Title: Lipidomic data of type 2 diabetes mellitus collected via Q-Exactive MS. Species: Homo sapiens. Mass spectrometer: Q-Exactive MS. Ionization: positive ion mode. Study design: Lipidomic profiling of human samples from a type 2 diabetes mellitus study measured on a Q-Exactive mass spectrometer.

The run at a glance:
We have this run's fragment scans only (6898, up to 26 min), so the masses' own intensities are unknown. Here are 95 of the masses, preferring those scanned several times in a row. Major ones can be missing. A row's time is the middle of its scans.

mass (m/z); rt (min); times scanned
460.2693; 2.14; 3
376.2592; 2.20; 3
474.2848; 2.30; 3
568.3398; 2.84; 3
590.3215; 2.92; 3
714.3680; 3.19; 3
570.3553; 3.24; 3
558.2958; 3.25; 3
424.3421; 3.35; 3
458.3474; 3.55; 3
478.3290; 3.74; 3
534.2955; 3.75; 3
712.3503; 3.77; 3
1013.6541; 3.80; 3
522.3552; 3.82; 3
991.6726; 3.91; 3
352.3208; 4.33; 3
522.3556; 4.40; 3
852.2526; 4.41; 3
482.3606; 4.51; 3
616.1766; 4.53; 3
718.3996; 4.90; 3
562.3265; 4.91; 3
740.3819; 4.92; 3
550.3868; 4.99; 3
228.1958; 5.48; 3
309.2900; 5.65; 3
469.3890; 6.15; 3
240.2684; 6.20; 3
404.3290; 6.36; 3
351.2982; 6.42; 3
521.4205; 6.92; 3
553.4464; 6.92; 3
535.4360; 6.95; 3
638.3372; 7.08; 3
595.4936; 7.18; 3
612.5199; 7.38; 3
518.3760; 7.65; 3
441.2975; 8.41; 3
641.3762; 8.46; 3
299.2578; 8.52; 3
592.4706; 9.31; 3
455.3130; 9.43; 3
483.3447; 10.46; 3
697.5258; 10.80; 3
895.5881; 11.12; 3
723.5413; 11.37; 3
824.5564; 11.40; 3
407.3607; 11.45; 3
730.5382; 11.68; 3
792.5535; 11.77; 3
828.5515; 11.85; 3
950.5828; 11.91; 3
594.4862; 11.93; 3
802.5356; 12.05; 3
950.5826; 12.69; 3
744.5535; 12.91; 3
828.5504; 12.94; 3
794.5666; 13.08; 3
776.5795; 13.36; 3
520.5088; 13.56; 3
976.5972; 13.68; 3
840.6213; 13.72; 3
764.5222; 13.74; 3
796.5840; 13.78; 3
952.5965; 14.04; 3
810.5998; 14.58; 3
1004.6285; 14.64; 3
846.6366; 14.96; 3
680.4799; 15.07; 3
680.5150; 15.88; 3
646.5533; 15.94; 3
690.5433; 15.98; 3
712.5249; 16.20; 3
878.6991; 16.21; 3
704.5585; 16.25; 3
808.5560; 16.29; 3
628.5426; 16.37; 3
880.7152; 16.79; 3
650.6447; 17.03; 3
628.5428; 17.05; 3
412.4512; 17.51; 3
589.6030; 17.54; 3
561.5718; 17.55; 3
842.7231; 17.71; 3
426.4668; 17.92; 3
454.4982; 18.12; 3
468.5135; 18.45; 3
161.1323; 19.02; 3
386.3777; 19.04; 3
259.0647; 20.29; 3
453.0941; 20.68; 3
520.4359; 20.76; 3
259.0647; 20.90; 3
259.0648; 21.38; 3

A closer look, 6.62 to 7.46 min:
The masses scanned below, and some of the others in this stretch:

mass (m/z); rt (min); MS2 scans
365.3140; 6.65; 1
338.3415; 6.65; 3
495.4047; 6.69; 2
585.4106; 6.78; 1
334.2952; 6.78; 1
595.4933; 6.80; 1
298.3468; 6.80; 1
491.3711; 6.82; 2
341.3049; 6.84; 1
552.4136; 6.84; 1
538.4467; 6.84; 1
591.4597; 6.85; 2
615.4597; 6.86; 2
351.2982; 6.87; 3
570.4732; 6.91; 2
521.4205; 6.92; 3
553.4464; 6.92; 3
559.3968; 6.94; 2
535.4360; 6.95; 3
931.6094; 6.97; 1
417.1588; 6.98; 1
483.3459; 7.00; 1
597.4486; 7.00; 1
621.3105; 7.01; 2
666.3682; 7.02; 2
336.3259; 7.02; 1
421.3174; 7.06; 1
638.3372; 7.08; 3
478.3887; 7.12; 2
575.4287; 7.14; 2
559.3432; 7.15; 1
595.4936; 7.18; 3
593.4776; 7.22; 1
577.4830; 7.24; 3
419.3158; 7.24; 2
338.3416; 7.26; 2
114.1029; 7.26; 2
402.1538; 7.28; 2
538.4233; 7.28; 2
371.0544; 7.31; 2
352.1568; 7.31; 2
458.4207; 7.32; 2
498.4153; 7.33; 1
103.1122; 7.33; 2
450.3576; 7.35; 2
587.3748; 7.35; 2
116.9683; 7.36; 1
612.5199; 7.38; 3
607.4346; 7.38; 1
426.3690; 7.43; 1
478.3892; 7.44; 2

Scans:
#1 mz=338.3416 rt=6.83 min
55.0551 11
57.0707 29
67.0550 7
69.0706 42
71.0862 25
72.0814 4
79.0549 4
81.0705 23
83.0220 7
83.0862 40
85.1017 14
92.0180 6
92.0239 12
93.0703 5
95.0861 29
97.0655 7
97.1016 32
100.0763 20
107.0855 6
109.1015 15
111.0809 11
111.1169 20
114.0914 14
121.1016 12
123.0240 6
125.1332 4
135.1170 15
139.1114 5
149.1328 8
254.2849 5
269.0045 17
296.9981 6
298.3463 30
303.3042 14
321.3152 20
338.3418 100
A weak lead: FA 22:1 amide, C22H43NO, [M+H]+.
Fragment ions:
55.0551 = C4H7+
57.0707 = C4H9+
67.0550 = C5H7+
69.0706 = C5H9+
71.0862 = C5H11+
72.0814 = C4H10N+
79.0549 = C6H7+
81.0705 = C6H9+
83.0862 = C6H11+
85.1017 = C6H13+
93.0703 = C7H9+
95.0861 = C7H11+
97.0655 = C6H9O+
97.1016 = C7H13+
100.0763 = C5H10NO+
107.0855 = C8H11+
109.1015 = C8H13+
111.0809 = C7H11O+
111.1169 = C8H15+
114.0914 = C6H12NO+
121.1016 = C9H13+
125.1332 = C9H17+
135.1170 = C10H15+
139.1114 = C9H15O+
149.1328 = C11H17+
254.2849 = C17H36N+ loss of C5H8O
321.3152 = C22H41O+ loss of NH3
338.3418 = C22H44NO+ (precursor)

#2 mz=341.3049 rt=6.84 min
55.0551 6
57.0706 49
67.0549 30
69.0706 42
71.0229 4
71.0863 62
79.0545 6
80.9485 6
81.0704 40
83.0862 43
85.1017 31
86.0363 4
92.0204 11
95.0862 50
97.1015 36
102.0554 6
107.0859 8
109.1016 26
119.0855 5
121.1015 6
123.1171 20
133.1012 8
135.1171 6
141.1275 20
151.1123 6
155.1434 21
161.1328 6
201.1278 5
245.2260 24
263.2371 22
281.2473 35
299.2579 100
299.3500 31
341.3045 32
Ion C21H41O3+, likely [M+H]+ of C21H40O3; structure open.
Fragment ions:
55.0551 = C4H7+
57.0706 = C4H9+
67.0549 = C5H7+
69.0706 = C5H9+
71.0863 = C5H11+
79.0545 = C6H7+
81.0704 = C6H9+
83.0862 = C6H11+
85.1017 = C6H13+
95.0862 = C7H11+
97.1015 = C7H13+
107.0859 = C8H11+
109.1016 = C8H13+
119.0855 = C9H11+
121.1015 = C9H13+
123.1171 = C9H15+
133.1012 = C10H13+
135.1171 = C10H15+
141.1275 = C9H17O+
151.1123 = C10H15O+
155.1434 = C10H19O+
161.1328 = C12H17+
263.2371 = C18H31O+
341.3045 = C21H41O3+ (precursor)

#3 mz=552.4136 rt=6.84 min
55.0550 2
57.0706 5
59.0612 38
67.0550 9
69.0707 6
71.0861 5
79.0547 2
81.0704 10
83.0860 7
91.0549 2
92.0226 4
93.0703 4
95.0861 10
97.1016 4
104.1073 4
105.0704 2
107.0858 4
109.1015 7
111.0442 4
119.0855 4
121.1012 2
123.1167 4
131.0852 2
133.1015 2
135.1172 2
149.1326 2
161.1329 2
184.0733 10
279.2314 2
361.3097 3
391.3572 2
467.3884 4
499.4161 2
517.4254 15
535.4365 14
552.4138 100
Tentative composition C32H55N3NaO3+. Another ion of the same compound would help confirm this.
Fragment ions:
55.0550 = C4H7+
57.0706 = C4H9+
59.0612 = C2H7N2+
67.0550 = C5H7+
69.0707 = C5H9+
71.0861 = C5H11+
79.0547 = C6H7+
81.0704 = C6H9+
83.0860 = C6H11+
91.0549 = C7H7+
93.0703 = C7H9+
95.0861 = C7H11+
97.1016 = C7H13+
104.1073 = C5H14NO+
105.0704 = C8H9+
107.0858 = C8H11+
109.1015 = C8H13+
111.0442 = C6H7O2+
119.0855 = C9H11+
121.1012 = C9H13+
123.1167 = C9H15+
131.0852 = C10H11+
133.1015 = C10H13+
135.1172 = C10H15+
149.1326 = C11H17+
161.1329 = C12H17+
361.3097 = C22H42NaO2+
552.4138 = C32H55N3NaO3+ (precursor)

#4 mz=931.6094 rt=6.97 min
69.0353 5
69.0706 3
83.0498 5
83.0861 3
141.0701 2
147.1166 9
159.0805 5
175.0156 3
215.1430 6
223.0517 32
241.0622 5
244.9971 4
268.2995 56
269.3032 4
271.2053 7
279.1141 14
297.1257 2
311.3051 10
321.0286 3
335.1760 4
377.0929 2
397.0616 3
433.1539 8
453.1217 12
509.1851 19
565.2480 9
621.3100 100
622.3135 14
Low-mass fragments fit 159.0805 C11H11O+, 83.0498 C5H7O+. No formula scored well. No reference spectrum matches.

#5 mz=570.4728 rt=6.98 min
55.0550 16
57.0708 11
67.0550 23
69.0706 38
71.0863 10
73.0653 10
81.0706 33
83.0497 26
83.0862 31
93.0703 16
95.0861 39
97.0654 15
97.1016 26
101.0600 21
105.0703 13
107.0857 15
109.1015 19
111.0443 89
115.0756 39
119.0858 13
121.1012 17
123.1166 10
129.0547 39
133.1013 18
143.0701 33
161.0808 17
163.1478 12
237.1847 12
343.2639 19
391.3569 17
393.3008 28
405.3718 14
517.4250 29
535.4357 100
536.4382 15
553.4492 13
C33H64NO6+ fits the precursor's mass; [M+NH4]+ of C33H60O6. Structure not assigned.
Fragment ions:
55.0550 = C4H7+
57.0708 = C4H9+
67.0550 = C5H7+
69.0706 = C5H9+
71.0863 = C5H11+
73.0653 = C4H9O+
81.0706 = C6H9+
83.0497 = C5H7O+
83.0862 = C6H11+
93.0703 = C7H9+
95.0861 = C7H11+
97.0654 = C6H9O+
97.1016 = C7H13+
101.0600 = C5H9O2+
105.0703 = C8H9+
107.0857 = C8H11+
109.1015 = C8H13+
111.0443 = C6H7O2+
115.0756 = C6H11O2+
119.0858 = C9H11+
121.1012 = C9H13+
123.1166 = C9H15+
129.0547 = C6H9O3+
133.1013 = C10H13+
143.0701 = C7H11O3+
161.0808 = C7H13O4+
163.1478 = C12H19+
237.1847 = C15H25O2+
517.4250 = C33H57O4+ loss of 2 H2O + NH3
535.4357 = C33H59O5+ loss of H2O + NH3
553.4492 = C33H61O6+ loss of NH3

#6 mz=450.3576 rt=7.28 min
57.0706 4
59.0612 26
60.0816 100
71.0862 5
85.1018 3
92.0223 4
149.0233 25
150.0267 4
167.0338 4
Tentative composition C27H48NO4+. Another ion of the same compound would help confirm this.
Fragment ions:
71.0862 = C5H11+
149.0233 = C8H5O3+

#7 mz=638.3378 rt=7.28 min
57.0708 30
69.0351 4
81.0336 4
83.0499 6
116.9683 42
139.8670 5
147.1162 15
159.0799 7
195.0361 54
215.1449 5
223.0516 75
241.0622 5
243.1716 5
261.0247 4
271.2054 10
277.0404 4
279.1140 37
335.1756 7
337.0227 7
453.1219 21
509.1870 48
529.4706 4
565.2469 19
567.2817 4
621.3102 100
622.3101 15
Composition C33H54NO7P2+; not identified further.

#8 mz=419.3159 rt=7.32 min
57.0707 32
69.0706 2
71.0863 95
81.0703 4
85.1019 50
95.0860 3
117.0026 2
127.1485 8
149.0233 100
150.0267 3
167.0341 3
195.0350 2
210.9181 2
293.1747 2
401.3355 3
Ion C26H43O4+, likely [M+H]+ of C26H42O4; structure open. Likely class: Benzene and substituted derivatives.
Fragment ions:
57.0707 = C4H9+
71.0863 = C5H11+
81.0703 = C6H9+
85.1019 = C6H13+
127.1485 = C9H19+
149.0233 = C8H5O3+

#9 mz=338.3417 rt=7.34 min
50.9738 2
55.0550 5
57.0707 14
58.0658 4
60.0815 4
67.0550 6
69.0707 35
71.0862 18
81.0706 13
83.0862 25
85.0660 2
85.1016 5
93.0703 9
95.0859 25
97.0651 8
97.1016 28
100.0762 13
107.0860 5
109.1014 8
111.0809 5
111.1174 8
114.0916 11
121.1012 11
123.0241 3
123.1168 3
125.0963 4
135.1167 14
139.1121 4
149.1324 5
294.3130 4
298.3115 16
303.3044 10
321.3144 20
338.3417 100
A weak lead: FA 22:1 amide, C22H43NO, [M+H]+.
Fragment ions:
55.0550 = C4H7+
57.0707 = C4H9+
58.0658 = C3H8N+
60.0815 = C3H10N+
67.0550 = C5H7+
69.0707 = C5H9+
71.0862 = C5H11+
81.0706 = C6H9+
83.0862 = C6H11+
85.0660 = C5H9O+
85.1016 = C6H13+
93.0703 = C7H9+
95.0859 = C7H11+
97.0651 = C6H9O+
97.1016 = C7H13+
100.0762 = C5H10NO+
107.0860 = C8H11+
109.1014 = C8H13+
111.0809 = C7H11O+
111.1174 = C8H15+
114.0916 = C6H12NO+
121.1012 = C9H13+
123.1168 = C9H15+
125.0963 = C8H13O+
135.1167 = C10H15+
139.1121 = C9H15O+
149.1324 = C11H17+
298.3115 = C19H40NO+ loss of C3H4
338.3417 = C22H44NO+ (precursor)

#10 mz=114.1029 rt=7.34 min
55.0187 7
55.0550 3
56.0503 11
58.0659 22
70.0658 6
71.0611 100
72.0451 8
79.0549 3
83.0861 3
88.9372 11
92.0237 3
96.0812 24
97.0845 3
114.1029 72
Ion C5H12N3+, likely [M+H]+ of C5H11N3; structure open.
Fragment ions:
56.0503 = C3H6N+ loss of C2H6N2
58.0659 = C3H8N+ loss of C2H4N2
70.0658 = C4H8N+ loss of CH4N2
71.0611 = C3H7N2+ loss of C2H5N
114.1029 = C5H12N3+ (precursor)

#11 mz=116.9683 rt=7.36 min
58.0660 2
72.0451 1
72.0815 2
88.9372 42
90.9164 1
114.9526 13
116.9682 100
Reads as inorganic or metal-containing ion.

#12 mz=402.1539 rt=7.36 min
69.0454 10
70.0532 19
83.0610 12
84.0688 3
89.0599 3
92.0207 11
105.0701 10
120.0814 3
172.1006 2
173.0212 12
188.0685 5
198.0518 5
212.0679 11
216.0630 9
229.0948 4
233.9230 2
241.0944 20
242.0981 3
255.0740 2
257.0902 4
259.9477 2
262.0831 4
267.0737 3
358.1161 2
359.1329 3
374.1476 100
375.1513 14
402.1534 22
Low-mass fragments fit 105.0701 C8H9+, 83.0610 C4H7N2+, 69.0454 C3H5N2+. No formula scored well. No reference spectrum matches.

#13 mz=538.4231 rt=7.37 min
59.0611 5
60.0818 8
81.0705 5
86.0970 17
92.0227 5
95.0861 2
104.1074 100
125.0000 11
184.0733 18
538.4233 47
Ion C28H61NO6P+, likely [M+H]+ of C28H60NO6P; structure open.
Fragment ions:
60.0818 = C3H10N+
81.0705 = C6H9+
86.0970 = C5H12N+
104.1074 = C5H14NO+
125.0000 = C2H6O4P+
184.0733 = C5H15NO4P+
538.4233 = C28H61NO6P+ (precursor)

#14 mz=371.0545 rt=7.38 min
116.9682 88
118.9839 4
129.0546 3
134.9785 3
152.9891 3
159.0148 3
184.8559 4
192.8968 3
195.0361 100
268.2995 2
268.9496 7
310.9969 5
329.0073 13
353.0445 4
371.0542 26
Reads as metal adduct ion.

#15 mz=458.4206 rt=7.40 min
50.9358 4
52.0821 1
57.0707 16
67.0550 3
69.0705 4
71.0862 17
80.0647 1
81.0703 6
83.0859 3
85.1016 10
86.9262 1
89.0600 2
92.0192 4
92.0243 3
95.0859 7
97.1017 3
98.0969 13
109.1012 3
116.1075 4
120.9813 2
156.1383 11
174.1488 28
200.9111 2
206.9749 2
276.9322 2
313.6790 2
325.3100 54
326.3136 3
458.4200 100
Composition C27H56NO4+; not identified further.
Fragment ions:
57.0707 = C4H9+
67.0550 = C5H7+
69.0705 = C5H9+
71.0862 = C5H11+
81.0703 = C6H9+
83.0859 = C6H11+
85.1016 = C6H13+
95.0859 = C7H11+
97.1017 = C7H13+
98.0969 = C6H12N+
109.1012 = C8H13+
116.1075 = C6H14NO+
156.1383 = C9H18NO+
174.1488 = C9H20NO2+
458.4200 = C27H56NO4+ (precursor)

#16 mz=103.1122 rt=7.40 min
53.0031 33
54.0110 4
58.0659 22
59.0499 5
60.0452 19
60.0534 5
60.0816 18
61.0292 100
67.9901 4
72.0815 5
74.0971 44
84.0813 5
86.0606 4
Low-mass fragments fit 74.0971 C4H12N+, 72.0815 C4H10N+. No formula scored well. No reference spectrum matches.

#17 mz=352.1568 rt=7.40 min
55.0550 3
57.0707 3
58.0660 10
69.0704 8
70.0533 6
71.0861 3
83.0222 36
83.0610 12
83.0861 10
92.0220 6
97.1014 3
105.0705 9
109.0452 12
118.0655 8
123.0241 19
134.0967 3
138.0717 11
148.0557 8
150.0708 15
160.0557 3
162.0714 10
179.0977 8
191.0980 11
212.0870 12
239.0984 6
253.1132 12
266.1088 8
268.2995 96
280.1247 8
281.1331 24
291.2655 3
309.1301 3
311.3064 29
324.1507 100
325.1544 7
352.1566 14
Low-mass fragments fit 118.0655 C8H8N+, 105.0705 C8H9+, 83.0861 C6H11+, 83.0610 C4H7N2+, 69.0704 C5H9+. No formula scored well. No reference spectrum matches.

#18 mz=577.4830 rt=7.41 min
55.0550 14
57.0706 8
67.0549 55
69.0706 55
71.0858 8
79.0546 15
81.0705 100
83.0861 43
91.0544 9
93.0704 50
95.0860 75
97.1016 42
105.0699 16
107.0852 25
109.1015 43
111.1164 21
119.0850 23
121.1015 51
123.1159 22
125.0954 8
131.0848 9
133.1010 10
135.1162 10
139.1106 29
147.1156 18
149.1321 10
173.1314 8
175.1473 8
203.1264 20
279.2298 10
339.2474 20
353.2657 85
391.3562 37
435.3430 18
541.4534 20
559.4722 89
A weak lead: FA 36:3;O4, C36H66O6, [M+H-H2O]+.
Fragment ions:
55.0550 = C4H7+
57.0706 = C4H9+
67.0549 = C5H7+
69.0706 = C5H9+
71.0858 = C5H11+
79.0546 = C6H7+
81.0705 = C6H9+
83.0861 = C6H11+
91.0544 = C7H7+
93.0704 = C7H9+
95.0860 = C7H11+
97.1016 = C7H13+
105.0699 = C8H9+
107.0852 = C8H11+
109.1015 = C8H13+
111.1164 = C8H15+
119.0850 = C9H11+
121.1015 = C9H13+
133.1010 = C10H13+
149.1321 = C11H17+
559.4722 = C36H63O4+ loss of H2O

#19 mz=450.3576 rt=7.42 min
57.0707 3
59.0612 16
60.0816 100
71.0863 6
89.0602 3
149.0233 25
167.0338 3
Tentative composition C27H48NO4+. Another ion of the same compound would help confirm this.
Fragment ions:
71.0863 = C5H11+
149.0233 = C8H5O3+

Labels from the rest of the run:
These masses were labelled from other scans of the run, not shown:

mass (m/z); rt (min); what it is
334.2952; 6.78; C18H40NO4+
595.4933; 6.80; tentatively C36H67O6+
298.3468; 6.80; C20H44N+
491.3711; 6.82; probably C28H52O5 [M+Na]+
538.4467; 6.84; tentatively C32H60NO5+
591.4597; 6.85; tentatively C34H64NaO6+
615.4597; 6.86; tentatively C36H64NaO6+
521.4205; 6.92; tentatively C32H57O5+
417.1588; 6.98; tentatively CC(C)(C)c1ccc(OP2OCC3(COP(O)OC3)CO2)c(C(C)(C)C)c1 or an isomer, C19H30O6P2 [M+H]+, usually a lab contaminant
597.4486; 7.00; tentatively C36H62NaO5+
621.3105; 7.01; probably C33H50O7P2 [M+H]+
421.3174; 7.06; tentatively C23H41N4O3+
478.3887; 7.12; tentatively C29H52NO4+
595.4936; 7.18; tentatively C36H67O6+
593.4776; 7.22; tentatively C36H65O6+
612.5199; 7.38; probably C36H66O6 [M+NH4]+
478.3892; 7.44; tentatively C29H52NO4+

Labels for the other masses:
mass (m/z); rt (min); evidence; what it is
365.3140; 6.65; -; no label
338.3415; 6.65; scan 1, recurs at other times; tentatively FA 22:1 amide, C22H43NO [M+H]+, usually a lab contaminant (perhaps background, or a peak's tail)
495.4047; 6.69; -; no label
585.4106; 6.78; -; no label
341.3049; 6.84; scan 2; probably C21H40O3 [M+H]+
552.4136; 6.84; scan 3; tentatively C32H55N3NaO3+
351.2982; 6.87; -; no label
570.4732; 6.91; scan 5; probably C33H60O6 [M+NH4]+
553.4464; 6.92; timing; probably [M+H]+ of the molecule that gives 570.4732 (C33H60O6)
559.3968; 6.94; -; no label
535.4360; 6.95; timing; probably [M+H-H2O]+ of the molecule that gives 570.4732 (C33H60O6)
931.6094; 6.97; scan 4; no label
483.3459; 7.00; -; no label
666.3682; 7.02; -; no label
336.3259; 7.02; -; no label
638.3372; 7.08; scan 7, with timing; probably [M+NH4]+ of the molecule that gives 621.3105 (C33H50O7P2)
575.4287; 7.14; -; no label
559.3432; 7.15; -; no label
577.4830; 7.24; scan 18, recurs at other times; tentatively FA 36:3;O4, C36H66O6 [M+H-H2O]+ (perhaps background, or a peak's tail)
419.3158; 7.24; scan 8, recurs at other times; probably C26H42O4 [M+H]+ (perhaps background, or a peak's tail)
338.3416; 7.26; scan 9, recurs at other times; tentatively FA 22:1 amide, C22H43NO [M+H]+, usually a lab contaminant (perhaps background, or a peak's tail)
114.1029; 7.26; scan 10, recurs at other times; probably C5H11N3 [M+H]+ (perhaps background, or a peak's tail)
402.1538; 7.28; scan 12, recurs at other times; no label (perhaps background, or a peak's tail)
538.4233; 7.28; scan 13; probably C28H60NO6P [M+H]+
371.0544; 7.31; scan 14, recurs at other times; probably a metal adduct ion (perhaps background, or a peak's tail)
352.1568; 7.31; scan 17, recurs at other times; no label (perhaps background, or a peak's tail)
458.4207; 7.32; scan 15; C27H56NO4+
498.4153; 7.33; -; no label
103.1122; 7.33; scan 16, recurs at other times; no label (perhaps background, or a peak's tail)
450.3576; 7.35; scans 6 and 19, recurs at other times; tentatively C27H48NO4+ (perhaps background, or a peak's tail)
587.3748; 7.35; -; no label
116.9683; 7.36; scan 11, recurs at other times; probably an inorganic or metal-containing ion (perhaps background, or a peak's tail)
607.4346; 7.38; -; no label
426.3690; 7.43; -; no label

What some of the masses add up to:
- At 6.91 min, 3 masses probably come from one molecule, C33H60O6: 570.4732 [M+NH4]+, 553.4464 [M+H]+ and 535.4360 [M+H-H2O]+.
- At 7.01 min, 2 masses probably come from one molecule, C33H50O7P2: 621.3105 [M+H]+ and 638.3372 [M+NH4]+.